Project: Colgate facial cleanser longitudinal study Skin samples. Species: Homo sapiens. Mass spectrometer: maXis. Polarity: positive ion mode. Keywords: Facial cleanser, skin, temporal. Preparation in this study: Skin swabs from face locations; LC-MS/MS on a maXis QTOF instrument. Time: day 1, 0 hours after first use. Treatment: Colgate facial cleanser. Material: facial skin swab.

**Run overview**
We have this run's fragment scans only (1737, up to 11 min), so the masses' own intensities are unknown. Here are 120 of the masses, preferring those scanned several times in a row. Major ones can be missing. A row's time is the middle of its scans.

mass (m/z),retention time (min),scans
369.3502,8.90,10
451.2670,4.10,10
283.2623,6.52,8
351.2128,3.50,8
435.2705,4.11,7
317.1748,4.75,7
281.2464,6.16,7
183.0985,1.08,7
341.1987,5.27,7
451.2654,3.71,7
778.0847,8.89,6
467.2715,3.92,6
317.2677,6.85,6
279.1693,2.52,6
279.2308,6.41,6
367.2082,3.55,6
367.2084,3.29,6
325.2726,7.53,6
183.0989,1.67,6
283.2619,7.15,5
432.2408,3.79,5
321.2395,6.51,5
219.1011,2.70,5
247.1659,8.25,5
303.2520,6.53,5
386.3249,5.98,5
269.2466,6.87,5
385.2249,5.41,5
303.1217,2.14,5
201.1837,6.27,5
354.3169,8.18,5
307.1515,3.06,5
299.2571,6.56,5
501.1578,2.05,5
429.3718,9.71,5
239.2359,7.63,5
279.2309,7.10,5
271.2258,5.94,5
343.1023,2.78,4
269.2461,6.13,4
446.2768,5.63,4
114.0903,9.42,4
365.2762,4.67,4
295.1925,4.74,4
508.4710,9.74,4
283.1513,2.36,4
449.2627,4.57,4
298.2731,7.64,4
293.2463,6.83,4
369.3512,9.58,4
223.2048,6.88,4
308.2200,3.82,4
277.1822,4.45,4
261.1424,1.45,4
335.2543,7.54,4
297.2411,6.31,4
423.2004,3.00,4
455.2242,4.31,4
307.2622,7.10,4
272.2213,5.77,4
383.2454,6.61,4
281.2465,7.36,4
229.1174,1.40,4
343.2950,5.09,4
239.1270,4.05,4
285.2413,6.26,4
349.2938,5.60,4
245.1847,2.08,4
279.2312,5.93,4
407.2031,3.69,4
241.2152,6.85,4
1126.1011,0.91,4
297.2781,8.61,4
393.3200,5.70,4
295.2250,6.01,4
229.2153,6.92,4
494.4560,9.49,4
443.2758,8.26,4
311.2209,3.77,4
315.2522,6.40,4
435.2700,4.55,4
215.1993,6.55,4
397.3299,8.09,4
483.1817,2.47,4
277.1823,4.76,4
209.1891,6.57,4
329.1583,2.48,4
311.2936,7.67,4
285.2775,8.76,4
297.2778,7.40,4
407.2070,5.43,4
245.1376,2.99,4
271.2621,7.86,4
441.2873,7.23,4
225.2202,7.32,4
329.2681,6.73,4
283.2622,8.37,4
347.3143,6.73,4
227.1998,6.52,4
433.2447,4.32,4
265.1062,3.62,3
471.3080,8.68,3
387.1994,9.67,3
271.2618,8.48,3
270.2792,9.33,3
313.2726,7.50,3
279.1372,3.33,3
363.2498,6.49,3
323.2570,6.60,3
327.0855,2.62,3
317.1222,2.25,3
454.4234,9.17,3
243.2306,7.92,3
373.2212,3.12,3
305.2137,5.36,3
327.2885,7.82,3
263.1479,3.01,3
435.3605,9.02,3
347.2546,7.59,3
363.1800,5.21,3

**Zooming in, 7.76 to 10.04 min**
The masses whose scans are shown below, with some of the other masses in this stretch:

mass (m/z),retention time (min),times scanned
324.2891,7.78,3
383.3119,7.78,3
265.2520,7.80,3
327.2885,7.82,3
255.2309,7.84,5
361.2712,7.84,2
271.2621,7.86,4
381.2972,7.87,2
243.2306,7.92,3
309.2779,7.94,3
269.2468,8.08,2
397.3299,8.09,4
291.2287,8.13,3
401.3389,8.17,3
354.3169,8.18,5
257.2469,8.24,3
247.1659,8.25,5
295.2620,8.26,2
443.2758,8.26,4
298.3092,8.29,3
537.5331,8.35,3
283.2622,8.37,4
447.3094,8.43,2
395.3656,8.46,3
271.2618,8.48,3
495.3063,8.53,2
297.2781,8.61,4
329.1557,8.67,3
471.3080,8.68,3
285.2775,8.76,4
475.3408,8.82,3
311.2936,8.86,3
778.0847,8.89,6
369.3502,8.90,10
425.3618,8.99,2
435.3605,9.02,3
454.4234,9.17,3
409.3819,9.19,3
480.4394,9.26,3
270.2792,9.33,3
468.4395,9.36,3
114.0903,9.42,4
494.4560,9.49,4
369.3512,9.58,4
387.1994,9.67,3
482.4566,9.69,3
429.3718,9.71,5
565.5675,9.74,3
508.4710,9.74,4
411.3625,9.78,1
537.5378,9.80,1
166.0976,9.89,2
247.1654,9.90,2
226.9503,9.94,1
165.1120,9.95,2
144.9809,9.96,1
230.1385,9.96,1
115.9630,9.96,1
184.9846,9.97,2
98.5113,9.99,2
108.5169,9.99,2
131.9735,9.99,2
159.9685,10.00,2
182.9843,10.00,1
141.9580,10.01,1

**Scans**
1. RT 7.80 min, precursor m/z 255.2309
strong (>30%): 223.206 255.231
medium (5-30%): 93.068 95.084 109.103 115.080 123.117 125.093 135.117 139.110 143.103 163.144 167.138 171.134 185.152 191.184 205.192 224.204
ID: The ion is C16H31O2+. A better scan would help confirm this.

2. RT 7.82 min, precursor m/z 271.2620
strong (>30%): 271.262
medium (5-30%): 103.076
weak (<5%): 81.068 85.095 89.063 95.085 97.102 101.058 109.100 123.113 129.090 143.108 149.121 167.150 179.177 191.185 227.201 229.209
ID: Likely formula C17H34O2 ([M+H]+, ion C17H35O2+).

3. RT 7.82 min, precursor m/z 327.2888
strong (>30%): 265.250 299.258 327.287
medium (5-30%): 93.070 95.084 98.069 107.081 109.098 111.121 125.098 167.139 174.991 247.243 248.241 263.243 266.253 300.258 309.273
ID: Likely formula C20H38O3 ([M+H]+, ion C20H39O3+).
Peak formulas, by exact mass: m/z 327.287 precursor | m/z 299.258 C18H35O3+ loss of C2H4 | m/z 265.250 C18H33O+ loss of C2H6O2 | m/z 247.243 C18H31+ | m/z 93.070 C7H9+

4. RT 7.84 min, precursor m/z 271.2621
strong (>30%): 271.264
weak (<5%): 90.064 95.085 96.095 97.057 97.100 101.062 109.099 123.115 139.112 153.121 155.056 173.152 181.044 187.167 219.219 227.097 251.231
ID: Tentative composition C17H35O2+.

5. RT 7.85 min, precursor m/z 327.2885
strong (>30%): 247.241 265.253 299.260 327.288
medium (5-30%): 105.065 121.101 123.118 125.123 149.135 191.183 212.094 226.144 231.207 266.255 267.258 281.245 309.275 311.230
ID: Likely formula C20H38O3 ([M+H]+, ion C20H39O3+).
Peak formulas, by exact mass: m/z 327.288 precursor | m/z 299.260 C18H35O3+ loss of C2H4 | m/z 265.253 C18H33O+ loss of C2H6O2 | m/z 247.241 C18H31+ | m/z 121.101 C9H13+

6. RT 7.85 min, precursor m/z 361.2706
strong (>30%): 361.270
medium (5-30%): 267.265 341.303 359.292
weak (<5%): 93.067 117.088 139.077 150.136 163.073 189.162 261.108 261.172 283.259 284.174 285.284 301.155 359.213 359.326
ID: Tentative composition C21H38NaO3+. Another ion of the same compound would help confirm this.

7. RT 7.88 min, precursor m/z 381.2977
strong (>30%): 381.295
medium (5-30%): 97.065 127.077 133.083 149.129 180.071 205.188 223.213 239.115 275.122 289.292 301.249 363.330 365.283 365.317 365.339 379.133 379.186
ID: The ion is C21H42NaO4+. Another ion of the same compound would help confirm this.

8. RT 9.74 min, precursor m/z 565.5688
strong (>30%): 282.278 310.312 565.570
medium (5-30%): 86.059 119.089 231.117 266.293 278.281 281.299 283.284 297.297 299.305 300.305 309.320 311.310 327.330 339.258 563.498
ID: [M+H]+ of C36H72N2O2; a weak lead is N-[2-(hexadecanoylamino)ethyl]octadecanamide, CCCCCCCCCCCCCCCCCC(=O)NCCNC(=O)CCCCCCCCCCCCCCC or something close to it. A better scan would help confirm this.
Peak formulas, by exact mass: m/z 565.570 precursor | m/z 310.312 C20H40NO+ | m/z 299.305 C18H39N2O+ | m/z 282.278 C18H36NO+ | m/z 86.059 C4H8NO+

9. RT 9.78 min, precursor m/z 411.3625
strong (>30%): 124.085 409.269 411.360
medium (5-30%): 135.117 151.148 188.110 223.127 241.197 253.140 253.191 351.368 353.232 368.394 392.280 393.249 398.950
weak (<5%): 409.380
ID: Tentative composition C29H47O+. A better scan would help confirm this. Much of the strong signal is not assigned to this ion.

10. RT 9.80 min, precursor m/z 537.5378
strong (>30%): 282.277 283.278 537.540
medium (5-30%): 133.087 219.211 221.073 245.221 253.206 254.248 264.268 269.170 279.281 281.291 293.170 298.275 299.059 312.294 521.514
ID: Tentative composition C34H69N2O2+. A better scan would help confirm this.

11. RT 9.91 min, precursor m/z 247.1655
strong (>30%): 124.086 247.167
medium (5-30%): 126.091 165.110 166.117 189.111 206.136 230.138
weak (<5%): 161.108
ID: The ion is C12H19N6+. A better scan would help confirm this.
Peak formulas, by exact mass: m/z 247.167 precursor | m/z 161.108 C10H13N2+ loss of C2H6N4 | m/z 124.086 C6H10N3+

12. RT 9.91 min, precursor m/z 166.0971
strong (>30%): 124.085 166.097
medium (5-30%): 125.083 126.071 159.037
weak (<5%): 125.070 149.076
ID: Tentative composition C8H12N3O+. A better scan would help confirm this.

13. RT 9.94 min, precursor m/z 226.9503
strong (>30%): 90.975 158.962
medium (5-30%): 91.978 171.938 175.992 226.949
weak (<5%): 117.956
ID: Reads as salt cluster ion.

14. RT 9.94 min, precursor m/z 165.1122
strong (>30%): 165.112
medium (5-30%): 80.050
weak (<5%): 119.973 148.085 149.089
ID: Tentative composition C8H13N4+.

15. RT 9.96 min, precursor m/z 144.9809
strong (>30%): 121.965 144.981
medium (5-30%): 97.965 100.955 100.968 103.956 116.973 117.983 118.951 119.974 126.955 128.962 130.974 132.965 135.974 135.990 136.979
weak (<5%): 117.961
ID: Reads as inorganic or metal-containing ion. A better scan would help confirm this.

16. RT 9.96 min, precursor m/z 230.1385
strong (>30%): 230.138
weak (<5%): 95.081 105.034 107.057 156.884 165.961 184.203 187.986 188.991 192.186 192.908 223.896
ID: Tentative composition C11H20NO4+. Another ion of the same compound would help confirm this.

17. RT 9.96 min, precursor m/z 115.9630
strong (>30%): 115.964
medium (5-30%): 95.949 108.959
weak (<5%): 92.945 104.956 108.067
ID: Reads as inorganic or metal-containing ion. A better scan would help confirm this.

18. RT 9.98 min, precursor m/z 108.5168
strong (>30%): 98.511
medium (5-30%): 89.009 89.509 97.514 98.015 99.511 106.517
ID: Reads as inorganic or metal-containing ion. A better scan would help confirm this.

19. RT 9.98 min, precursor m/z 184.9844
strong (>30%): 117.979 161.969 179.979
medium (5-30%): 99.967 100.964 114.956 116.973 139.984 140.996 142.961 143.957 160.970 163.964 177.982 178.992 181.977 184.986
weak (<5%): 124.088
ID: Reads as inorganic or metal-containing ion.

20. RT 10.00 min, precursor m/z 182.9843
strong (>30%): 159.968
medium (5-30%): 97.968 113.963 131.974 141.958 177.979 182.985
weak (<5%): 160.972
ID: Reads as inorganic or metal-containing ion.

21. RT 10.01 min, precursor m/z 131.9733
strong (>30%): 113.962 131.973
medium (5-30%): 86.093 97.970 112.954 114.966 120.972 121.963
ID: Reads as inorganic or metal-containing ion.

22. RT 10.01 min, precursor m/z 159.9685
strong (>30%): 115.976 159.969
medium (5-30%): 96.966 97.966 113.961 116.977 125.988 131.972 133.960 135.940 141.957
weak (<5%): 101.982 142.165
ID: Tentative composition C4H2NO4S+. A better scan would help confirm this.

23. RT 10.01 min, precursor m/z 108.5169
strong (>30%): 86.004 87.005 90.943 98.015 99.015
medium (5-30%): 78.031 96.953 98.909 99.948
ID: Reads as inorganic or metal-containing ion. A better scan would help confirm this.

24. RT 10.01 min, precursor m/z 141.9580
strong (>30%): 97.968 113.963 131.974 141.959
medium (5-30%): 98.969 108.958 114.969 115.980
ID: Reads as inorganic or metal-containing ion.

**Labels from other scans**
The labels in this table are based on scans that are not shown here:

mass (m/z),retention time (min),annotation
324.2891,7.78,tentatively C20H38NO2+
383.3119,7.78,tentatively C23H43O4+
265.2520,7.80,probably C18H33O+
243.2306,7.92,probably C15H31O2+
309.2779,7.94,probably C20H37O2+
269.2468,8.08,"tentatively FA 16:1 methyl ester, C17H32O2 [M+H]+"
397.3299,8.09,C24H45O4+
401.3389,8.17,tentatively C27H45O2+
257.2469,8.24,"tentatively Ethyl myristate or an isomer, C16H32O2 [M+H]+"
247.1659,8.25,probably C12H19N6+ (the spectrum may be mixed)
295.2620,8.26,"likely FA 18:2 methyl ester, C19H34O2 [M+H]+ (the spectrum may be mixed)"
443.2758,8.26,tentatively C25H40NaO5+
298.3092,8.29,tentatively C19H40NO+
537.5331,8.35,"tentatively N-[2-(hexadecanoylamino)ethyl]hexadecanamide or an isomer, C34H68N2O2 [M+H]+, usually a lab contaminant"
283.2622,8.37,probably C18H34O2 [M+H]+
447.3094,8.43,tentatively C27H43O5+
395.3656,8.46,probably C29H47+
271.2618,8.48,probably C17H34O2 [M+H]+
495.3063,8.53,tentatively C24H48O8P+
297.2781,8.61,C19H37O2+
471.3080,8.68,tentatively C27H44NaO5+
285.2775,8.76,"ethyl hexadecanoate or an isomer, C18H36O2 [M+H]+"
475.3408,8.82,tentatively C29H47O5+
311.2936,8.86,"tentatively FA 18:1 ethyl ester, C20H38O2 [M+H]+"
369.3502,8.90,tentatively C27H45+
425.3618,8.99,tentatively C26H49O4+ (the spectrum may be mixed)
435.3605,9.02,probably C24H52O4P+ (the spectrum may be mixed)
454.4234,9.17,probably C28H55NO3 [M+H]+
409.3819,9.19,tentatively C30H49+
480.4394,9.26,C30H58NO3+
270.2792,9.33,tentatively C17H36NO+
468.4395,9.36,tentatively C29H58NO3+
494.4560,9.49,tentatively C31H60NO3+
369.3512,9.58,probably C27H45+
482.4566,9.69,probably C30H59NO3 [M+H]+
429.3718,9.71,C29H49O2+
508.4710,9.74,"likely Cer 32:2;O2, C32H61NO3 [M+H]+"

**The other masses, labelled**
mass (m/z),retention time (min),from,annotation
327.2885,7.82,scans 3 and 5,probably C20H38O3 [M+H]+
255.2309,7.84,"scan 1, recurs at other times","probably C16H31O2+ (perhaps background, or a peak's tail)"
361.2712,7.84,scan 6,tentatively C21H38NaO3+
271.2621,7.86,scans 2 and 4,probably C17H34O2 [M+H]+
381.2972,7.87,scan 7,probably C21H42NaO4+
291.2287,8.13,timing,probably [M+Na]+ of the molecule that gives 269.2468 (tentatively FA 16:1 methyl ester)
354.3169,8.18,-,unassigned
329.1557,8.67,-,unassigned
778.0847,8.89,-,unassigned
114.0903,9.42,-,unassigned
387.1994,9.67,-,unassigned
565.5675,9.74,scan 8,"tentatively N-[2-(hexadecanoylamino)ethyl]octadecanamide or an isomer, C36H72N2O2 [M+H]+, usually a lab contaminant"
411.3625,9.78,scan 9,tentatively C29H47O+ (the spectrum may be mixed)
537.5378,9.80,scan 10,tentatively C34H69N2O2+
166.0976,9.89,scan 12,tentatively C8H12N3O+
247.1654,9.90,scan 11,probably C12H19N6+
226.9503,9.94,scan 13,probably a salt cluster ion
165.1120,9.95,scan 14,tentatively C8H13N4+
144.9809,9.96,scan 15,probably an inorganic or metal-containing ion
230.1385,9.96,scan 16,tentatively C11H20NO4+
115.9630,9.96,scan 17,probably an inorganic or metal-containing ion
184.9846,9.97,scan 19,probably an inorganic or metal-containing ion
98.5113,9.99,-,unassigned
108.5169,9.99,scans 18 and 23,probably an inorganic or metal-containing ion
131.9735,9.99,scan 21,probably an inorganic or metal-containing ion
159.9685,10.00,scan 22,tentatively C4H2NO4S+
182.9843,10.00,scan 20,probably an inorganic or metal-containing ion
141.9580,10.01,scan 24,probably an inorganic or metal-containing ion

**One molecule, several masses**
- At 8.08 min, 2 masses probably come from one molecule, tentatively FA 16:1 methyl ester (C17H32O2): 269.2468 [M+H]+ and 291.2287 [M+Na]+.